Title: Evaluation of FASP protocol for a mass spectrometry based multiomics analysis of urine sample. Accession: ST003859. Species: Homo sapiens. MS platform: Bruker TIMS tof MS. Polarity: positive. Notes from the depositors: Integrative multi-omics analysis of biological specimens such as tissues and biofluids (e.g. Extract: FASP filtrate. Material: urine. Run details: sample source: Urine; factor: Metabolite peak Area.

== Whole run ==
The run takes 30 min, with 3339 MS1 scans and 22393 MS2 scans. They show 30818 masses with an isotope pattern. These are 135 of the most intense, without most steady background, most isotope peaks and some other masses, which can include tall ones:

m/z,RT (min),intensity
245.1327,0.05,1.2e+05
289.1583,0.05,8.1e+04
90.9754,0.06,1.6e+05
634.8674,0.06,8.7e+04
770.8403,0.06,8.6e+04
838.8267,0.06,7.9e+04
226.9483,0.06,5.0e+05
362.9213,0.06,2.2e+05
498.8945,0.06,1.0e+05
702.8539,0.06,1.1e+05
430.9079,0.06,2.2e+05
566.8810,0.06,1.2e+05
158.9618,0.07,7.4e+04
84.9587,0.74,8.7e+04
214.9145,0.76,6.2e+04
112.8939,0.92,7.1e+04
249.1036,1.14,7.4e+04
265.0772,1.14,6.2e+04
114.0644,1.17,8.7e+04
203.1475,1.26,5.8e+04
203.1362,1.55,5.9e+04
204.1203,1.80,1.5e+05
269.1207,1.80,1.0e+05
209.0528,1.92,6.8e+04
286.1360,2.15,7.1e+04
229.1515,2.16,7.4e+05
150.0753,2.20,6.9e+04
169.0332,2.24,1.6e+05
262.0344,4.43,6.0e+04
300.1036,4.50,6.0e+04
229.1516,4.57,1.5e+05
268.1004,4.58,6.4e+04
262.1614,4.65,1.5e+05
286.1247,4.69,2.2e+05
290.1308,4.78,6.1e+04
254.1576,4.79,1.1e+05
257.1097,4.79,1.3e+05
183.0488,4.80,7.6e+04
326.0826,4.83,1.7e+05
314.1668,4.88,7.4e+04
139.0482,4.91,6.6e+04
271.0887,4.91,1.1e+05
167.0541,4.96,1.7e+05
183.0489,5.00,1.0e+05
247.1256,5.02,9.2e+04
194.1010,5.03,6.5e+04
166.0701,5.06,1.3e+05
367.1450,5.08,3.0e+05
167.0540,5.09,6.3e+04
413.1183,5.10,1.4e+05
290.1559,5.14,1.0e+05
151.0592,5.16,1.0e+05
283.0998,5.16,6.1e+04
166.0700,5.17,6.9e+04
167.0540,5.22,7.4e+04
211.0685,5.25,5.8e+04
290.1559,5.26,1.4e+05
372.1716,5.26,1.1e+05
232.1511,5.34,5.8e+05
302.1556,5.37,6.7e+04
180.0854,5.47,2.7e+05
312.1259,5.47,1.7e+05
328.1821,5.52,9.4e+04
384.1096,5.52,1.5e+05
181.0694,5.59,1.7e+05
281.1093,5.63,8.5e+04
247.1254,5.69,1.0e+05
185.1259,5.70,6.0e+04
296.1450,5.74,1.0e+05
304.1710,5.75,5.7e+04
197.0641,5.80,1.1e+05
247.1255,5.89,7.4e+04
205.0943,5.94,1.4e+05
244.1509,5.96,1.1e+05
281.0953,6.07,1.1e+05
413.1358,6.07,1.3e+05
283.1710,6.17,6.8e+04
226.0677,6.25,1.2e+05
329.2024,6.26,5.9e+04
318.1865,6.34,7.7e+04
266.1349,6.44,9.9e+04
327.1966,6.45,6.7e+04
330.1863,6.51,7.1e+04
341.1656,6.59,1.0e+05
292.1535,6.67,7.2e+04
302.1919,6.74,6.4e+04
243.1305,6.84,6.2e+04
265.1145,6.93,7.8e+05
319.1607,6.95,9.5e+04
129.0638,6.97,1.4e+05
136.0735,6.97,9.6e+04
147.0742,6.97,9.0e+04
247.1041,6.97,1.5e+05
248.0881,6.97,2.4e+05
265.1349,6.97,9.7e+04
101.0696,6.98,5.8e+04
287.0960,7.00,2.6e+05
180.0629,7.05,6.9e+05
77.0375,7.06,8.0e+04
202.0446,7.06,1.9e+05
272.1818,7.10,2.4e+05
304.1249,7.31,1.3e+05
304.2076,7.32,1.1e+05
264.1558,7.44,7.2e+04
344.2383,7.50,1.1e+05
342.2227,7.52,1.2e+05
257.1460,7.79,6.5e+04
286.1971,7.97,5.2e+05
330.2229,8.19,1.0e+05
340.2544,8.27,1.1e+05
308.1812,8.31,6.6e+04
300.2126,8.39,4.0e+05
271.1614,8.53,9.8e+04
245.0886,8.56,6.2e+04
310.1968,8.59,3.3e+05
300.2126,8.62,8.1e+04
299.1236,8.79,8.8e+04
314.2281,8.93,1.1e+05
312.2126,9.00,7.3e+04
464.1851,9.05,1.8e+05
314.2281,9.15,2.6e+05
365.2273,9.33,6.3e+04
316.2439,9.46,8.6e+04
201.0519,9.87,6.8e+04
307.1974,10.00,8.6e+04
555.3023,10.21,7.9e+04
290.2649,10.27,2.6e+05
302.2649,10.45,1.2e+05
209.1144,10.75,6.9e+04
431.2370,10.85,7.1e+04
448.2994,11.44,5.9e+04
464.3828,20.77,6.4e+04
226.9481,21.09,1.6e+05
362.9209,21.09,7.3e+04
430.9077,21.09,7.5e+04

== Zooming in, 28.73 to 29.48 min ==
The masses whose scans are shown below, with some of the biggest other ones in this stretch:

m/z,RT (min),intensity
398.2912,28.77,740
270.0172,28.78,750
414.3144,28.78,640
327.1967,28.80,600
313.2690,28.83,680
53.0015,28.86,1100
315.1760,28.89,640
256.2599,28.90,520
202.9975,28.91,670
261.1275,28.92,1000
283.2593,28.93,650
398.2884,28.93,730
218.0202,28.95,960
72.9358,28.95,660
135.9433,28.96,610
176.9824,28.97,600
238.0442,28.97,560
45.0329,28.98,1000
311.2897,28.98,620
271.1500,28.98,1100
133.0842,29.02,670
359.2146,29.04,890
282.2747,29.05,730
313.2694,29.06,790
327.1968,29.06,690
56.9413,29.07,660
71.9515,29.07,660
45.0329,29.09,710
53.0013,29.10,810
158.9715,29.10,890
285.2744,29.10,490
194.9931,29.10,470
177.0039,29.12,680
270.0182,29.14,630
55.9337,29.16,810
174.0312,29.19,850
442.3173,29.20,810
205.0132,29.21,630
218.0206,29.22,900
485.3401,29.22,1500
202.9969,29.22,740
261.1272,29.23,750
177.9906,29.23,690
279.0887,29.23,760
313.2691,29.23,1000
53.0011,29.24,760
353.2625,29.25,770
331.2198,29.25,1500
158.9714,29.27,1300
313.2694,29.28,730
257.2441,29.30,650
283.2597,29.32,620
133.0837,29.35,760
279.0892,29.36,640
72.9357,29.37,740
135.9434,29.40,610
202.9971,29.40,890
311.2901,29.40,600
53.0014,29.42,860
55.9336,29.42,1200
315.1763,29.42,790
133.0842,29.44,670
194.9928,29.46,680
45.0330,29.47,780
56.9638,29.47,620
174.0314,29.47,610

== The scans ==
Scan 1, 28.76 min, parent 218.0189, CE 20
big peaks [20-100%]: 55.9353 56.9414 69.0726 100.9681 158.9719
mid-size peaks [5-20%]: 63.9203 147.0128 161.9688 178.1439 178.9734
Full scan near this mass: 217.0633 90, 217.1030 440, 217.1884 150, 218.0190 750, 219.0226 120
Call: Reads as inorganic or metal-containing ion.

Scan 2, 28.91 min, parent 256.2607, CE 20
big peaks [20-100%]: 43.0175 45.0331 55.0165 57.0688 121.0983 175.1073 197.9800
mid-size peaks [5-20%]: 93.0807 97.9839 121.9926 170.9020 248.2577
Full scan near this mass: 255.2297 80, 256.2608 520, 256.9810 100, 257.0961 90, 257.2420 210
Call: Ion formula probably C16H34NO+. Another ion of the same compound would help confirm this.
Annotated peaks:
  43.0175 C2H3O+
  45.0331 C2H5O+
  55.0165 C3H3O+
  57.0688 C4H9+

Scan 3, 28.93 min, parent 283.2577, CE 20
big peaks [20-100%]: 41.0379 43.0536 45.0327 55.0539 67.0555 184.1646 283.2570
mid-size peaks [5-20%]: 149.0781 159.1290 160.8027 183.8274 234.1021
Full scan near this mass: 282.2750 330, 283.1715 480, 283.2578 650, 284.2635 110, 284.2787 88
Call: By mass alone: 67.0555 C5H7+, 55.0539 C4H7+, 45.0327 C2H5O+, 43.0536 C3H7+, 41.0379 C3H5+. The spectrum may be mixed.

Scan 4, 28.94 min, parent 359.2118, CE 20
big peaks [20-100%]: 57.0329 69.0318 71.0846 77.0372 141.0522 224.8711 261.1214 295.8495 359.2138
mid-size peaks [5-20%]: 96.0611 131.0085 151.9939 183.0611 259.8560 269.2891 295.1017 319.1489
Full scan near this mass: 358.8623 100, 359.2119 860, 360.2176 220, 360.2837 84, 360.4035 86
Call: By mass alone: 71.0846 C5H11+, 57.0329 C3H5O+.

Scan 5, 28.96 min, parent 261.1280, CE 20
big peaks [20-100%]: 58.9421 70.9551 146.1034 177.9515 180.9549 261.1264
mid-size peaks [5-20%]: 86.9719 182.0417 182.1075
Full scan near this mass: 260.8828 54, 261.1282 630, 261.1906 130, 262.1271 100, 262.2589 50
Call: The ion is C10H22NaO6+. Another ion of the same compound would help confirm this. Much of the strong signal is not assigned to this ion.

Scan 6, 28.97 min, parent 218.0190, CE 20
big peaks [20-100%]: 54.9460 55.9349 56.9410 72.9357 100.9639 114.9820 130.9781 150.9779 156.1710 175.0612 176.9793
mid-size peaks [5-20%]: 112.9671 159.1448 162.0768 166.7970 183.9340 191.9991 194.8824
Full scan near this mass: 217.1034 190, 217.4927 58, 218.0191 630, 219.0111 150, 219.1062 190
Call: Reads as inorganic or metal-containing ion.

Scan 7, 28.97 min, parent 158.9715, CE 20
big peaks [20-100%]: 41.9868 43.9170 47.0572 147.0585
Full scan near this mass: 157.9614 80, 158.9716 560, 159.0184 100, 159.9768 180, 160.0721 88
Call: Reads as inorganic or metal-containing ion. This scan alone may not settle the call.

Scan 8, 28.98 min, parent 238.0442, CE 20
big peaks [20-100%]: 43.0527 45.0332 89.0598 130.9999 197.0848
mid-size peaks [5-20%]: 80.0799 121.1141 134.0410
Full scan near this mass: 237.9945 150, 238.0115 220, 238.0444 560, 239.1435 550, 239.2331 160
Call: By mass alone: 45.0332 C2H5O+, 43.0527 C3H7+.

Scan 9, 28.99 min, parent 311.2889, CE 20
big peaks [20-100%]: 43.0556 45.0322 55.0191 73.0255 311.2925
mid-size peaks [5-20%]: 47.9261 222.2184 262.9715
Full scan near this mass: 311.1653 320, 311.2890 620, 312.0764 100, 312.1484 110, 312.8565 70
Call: By mass alone: 55.0191 C3H3O+, 45.0322 C2H5O+, 43.0556 C3H7+.

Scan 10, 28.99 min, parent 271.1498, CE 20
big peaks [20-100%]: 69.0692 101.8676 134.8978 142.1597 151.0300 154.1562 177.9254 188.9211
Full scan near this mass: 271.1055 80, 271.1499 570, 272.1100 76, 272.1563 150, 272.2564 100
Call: By mass alone: 142.1597 C9H20N+, 69.0692 C5H9+.

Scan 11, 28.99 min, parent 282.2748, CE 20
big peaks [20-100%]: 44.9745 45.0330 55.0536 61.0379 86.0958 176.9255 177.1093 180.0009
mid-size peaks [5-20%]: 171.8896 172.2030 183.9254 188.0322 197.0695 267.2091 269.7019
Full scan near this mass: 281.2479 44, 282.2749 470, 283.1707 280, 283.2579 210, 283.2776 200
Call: Ion formula probably C18H36NO+. This scan alone may not settle the call.
Annotated peaks:
  45.0330 C2H5O+
  55.0536 C4H7+
  86.0958 C5H12N+

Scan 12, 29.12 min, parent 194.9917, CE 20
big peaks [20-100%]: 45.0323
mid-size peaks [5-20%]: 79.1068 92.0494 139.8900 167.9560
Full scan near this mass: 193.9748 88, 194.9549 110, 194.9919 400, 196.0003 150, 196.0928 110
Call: Formula candidates: C9H7OS2+, score 0.23. The spectrum may be mixed.

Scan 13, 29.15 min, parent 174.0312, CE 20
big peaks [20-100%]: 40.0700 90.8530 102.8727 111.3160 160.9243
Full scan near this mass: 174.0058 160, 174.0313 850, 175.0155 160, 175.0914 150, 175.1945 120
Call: Ion formula probably C5H8N3O2S+. This scan alone may not settle the call. Much of the strong signal is not assigned to this ion.

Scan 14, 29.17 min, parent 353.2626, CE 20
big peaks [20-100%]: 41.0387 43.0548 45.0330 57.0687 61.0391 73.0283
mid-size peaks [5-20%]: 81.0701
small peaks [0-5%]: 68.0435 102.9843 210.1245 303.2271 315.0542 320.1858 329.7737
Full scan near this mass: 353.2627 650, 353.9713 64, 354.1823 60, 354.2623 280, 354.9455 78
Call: Ion formula probably C21H37O4+. Another ion of the same compound would help confirm this.
Annotated peaks:
  41.0387 C3H5+
  43.0548 C3H7+
  45.0330 C2H5O+
  57.0687 C4H9+
  73.0283 C3H5O2+
  81.0701 C6H9+

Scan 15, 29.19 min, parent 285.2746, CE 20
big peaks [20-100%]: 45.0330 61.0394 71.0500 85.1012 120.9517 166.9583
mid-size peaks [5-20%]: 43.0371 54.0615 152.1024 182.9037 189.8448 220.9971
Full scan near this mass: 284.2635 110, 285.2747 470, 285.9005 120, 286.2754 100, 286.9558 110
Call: By mass alone: 85.1012 C6H13+, 45.0330 C2H5O+.

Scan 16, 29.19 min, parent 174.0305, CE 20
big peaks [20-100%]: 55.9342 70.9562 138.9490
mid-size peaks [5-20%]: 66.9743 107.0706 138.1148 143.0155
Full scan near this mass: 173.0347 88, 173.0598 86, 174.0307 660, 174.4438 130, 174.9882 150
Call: Reads as inorganic or metal-containing ion.

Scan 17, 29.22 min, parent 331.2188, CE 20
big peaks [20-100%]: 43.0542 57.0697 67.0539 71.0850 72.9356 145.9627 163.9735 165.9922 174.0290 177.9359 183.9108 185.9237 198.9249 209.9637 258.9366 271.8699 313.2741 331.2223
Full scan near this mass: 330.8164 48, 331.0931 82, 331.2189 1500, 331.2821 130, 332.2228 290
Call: By mass alone: 71.0850 C5H11+, 57.0697 C4H9+, 43.0542 C3H7+.

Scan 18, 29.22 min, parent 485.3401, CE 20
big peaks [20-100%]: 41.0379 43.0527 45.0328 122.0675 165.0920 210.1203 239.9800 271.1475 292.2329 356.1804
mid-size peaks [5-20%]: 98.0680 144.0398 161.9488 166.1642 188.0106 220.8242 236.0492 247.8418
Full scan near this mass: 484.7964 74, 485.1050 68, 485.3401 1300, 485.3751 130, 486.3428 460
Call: By mass alone: 45.0328 C2H5O+, 43.0527 C3H7+, 41.0379 C3H5+.

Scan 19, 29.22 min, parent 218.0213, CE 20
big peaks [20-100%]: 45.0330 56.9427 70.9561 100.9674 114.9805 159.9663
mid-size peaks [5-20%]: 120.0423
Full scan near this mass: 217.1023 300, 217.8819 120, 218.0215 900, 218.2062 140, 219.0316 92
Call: Reads as inorganic or metal-containing ion.

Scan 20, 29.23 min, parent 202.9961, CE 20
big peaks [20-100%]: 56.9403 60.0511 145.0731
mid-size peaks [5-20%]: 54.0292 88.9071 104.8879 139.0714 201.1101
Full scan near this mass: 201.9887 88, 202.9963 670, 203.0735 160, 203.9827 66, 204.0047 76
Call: Reads as inorganic or metal-containing ion. This scan alone may not settle the call.

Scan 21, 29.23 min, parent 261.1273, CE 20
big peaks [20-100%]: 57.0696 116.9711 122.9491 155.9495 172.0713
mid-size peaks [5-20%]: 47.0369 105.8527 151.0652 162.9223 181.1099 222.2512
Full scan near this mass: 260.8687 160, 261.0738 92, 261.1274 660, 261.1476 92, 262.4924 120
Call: Ion formula probably C10H22NaO6+. Another ion of the same compound would help confirm this. Much of the strong signal is not assigned to this ion.

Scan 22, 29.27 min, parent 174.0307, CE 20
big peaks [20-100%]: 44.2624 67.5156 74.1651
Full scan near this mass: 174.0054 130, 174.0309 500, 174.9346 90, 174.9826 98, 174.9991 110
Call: Ion formula probably C5H8N3O2S+. This scan alone may not settle the call. Much of the strong signal is not assigned to this ion.

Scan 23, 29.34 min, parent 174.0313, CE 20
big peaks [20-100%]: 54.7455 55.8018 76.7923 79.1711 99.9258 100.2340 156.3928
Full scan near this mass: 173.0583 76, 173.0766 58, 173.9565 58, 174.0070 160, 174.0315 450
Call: Ion formula probably C5H8N3O2S+. This scan alone may not settle the call. Much of the strong signal is not assigned to this ion.

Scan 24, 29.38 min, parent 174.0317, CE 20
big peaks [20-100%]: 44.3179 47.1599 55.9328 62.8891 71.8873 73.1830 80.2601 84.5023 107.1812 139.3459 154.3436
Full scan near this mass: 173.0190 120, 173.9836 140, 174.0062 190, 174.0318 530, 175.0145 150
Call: Ion formula probably C5H8N3O2S+. Much of the strong signal is not assigned to this ion.

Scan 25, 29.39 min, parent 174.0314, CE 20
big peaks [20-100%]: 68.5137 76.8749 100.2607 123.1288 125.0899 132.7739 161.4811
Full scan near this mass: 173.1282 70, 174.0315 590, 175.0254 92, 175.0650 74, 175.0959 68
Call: Ion formula probably C5H8N3O2S+. Much of the strong signal is not assigned to this ion.

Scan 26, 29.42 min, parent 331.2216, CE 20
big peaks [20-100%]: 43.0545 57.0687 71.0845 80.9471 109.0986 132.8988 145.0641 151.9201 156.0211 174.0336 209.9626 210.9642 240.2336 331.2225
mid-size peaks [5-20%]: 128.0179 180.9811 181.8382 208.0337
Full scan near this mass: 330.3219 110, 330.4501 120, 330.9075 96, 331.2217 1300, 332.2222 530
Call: By mass alone: 71.0845 C5H11+, 57.0687 C4H9+, 43.0545 C3H7+.

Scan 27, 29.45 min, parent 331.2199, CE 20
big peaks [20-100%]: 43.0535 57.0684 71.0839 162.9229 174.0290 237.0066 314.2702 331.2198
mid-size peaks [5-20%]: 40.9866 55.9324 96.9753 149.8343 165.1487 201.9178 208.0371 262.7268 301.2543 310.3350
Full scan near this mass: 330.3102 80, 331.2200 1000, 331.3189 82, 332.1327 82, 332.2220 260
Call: Formula candidates: C16H31N2O5+, score 0.10. By mass alone: 71.0839 C5H11+, 57.0684 C4H9+, 43.0535 C3H7+.

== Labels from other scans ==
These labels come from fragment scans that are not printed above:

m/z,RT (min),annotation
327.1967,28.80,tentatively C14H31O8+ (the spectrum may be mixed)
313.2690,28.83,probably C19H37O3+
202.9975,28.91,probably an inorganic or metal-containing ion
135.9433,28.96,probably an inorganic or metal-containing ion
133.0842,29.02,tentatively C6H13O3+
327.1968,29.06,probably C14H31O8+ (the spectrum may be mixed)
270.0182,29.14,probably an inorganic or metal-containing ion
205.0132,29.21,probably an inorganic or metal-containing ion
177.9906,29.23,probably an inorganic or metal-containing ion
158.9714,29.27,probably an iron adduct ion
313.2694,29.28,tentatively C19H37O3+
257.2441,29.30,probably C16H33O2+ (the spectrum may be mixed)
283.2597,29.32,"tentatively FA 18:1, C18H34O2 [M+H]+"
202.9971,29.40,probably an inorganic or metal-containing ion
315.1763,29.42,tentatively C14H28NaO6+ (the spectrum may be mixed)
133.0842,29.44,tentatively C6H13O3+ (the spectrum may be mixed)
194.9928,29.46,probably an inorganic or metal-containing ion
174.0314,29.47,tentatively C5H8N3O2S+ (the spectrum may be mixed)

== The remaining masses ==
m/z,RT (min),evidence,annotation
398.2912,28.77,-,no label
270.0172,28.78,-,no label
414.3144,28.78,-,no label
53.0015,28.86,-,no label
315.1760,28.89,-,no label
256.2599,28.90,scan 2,tentatively C16H34NO+
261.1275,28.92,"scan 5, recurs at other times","probably C10H22NaO6+ (the spectrum may be mixed) (perhaps background, or a peak's tail)"
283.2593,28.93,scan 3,no label
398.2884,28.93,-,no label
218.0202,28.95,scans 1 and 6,probably an inorganic or metal-containing ion
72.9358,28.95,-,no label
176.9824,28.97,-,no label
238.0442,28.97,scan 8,no label
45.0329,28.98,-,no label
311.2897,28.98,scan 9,no label
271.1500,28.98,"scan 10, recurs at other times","no label (perhaps background, or a peak's tail)"
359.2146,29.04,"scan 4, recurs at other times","no label (perhaps background, or a peak's tail)"
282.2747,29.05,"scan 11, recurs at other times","tentatively C18H36NO+ (perhaps background, or a peak's tail)"
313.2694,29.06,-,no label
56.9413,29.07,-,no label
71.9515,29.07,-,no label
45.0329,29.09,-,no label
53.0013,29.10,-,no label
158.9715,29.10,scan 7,probably an inorganic or metal-containing ion
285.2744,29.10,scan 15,no label
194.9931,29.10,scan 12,no label
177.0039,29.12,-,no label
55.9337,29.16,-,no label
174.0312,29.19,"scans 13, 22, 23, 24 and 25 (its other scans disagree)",tentatively C5H8N3O2S+ (the spectrum may be mixed)
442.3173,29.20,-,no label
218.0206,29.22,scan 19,probably an inorganic or metal-containing ion
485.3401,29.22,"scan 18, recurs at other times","no label (perhaps background, or a peak's tail)"
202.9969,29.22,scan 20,probably an inorganic or metal-containing ion
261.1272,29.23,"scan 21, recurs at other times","tentatively C10H22NaO6+ (the spectrum may be mixed) (perhaps background, or a peak's tail)"
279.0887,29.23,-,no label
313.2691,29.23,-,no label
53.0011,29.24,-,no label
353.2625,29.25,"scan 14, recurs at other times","tentatively C21H37O4+ (perhaps background, or a peak's tail)"
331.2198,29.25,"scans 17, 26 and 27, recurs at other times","no label (perhaps background, or a peak's tail)"
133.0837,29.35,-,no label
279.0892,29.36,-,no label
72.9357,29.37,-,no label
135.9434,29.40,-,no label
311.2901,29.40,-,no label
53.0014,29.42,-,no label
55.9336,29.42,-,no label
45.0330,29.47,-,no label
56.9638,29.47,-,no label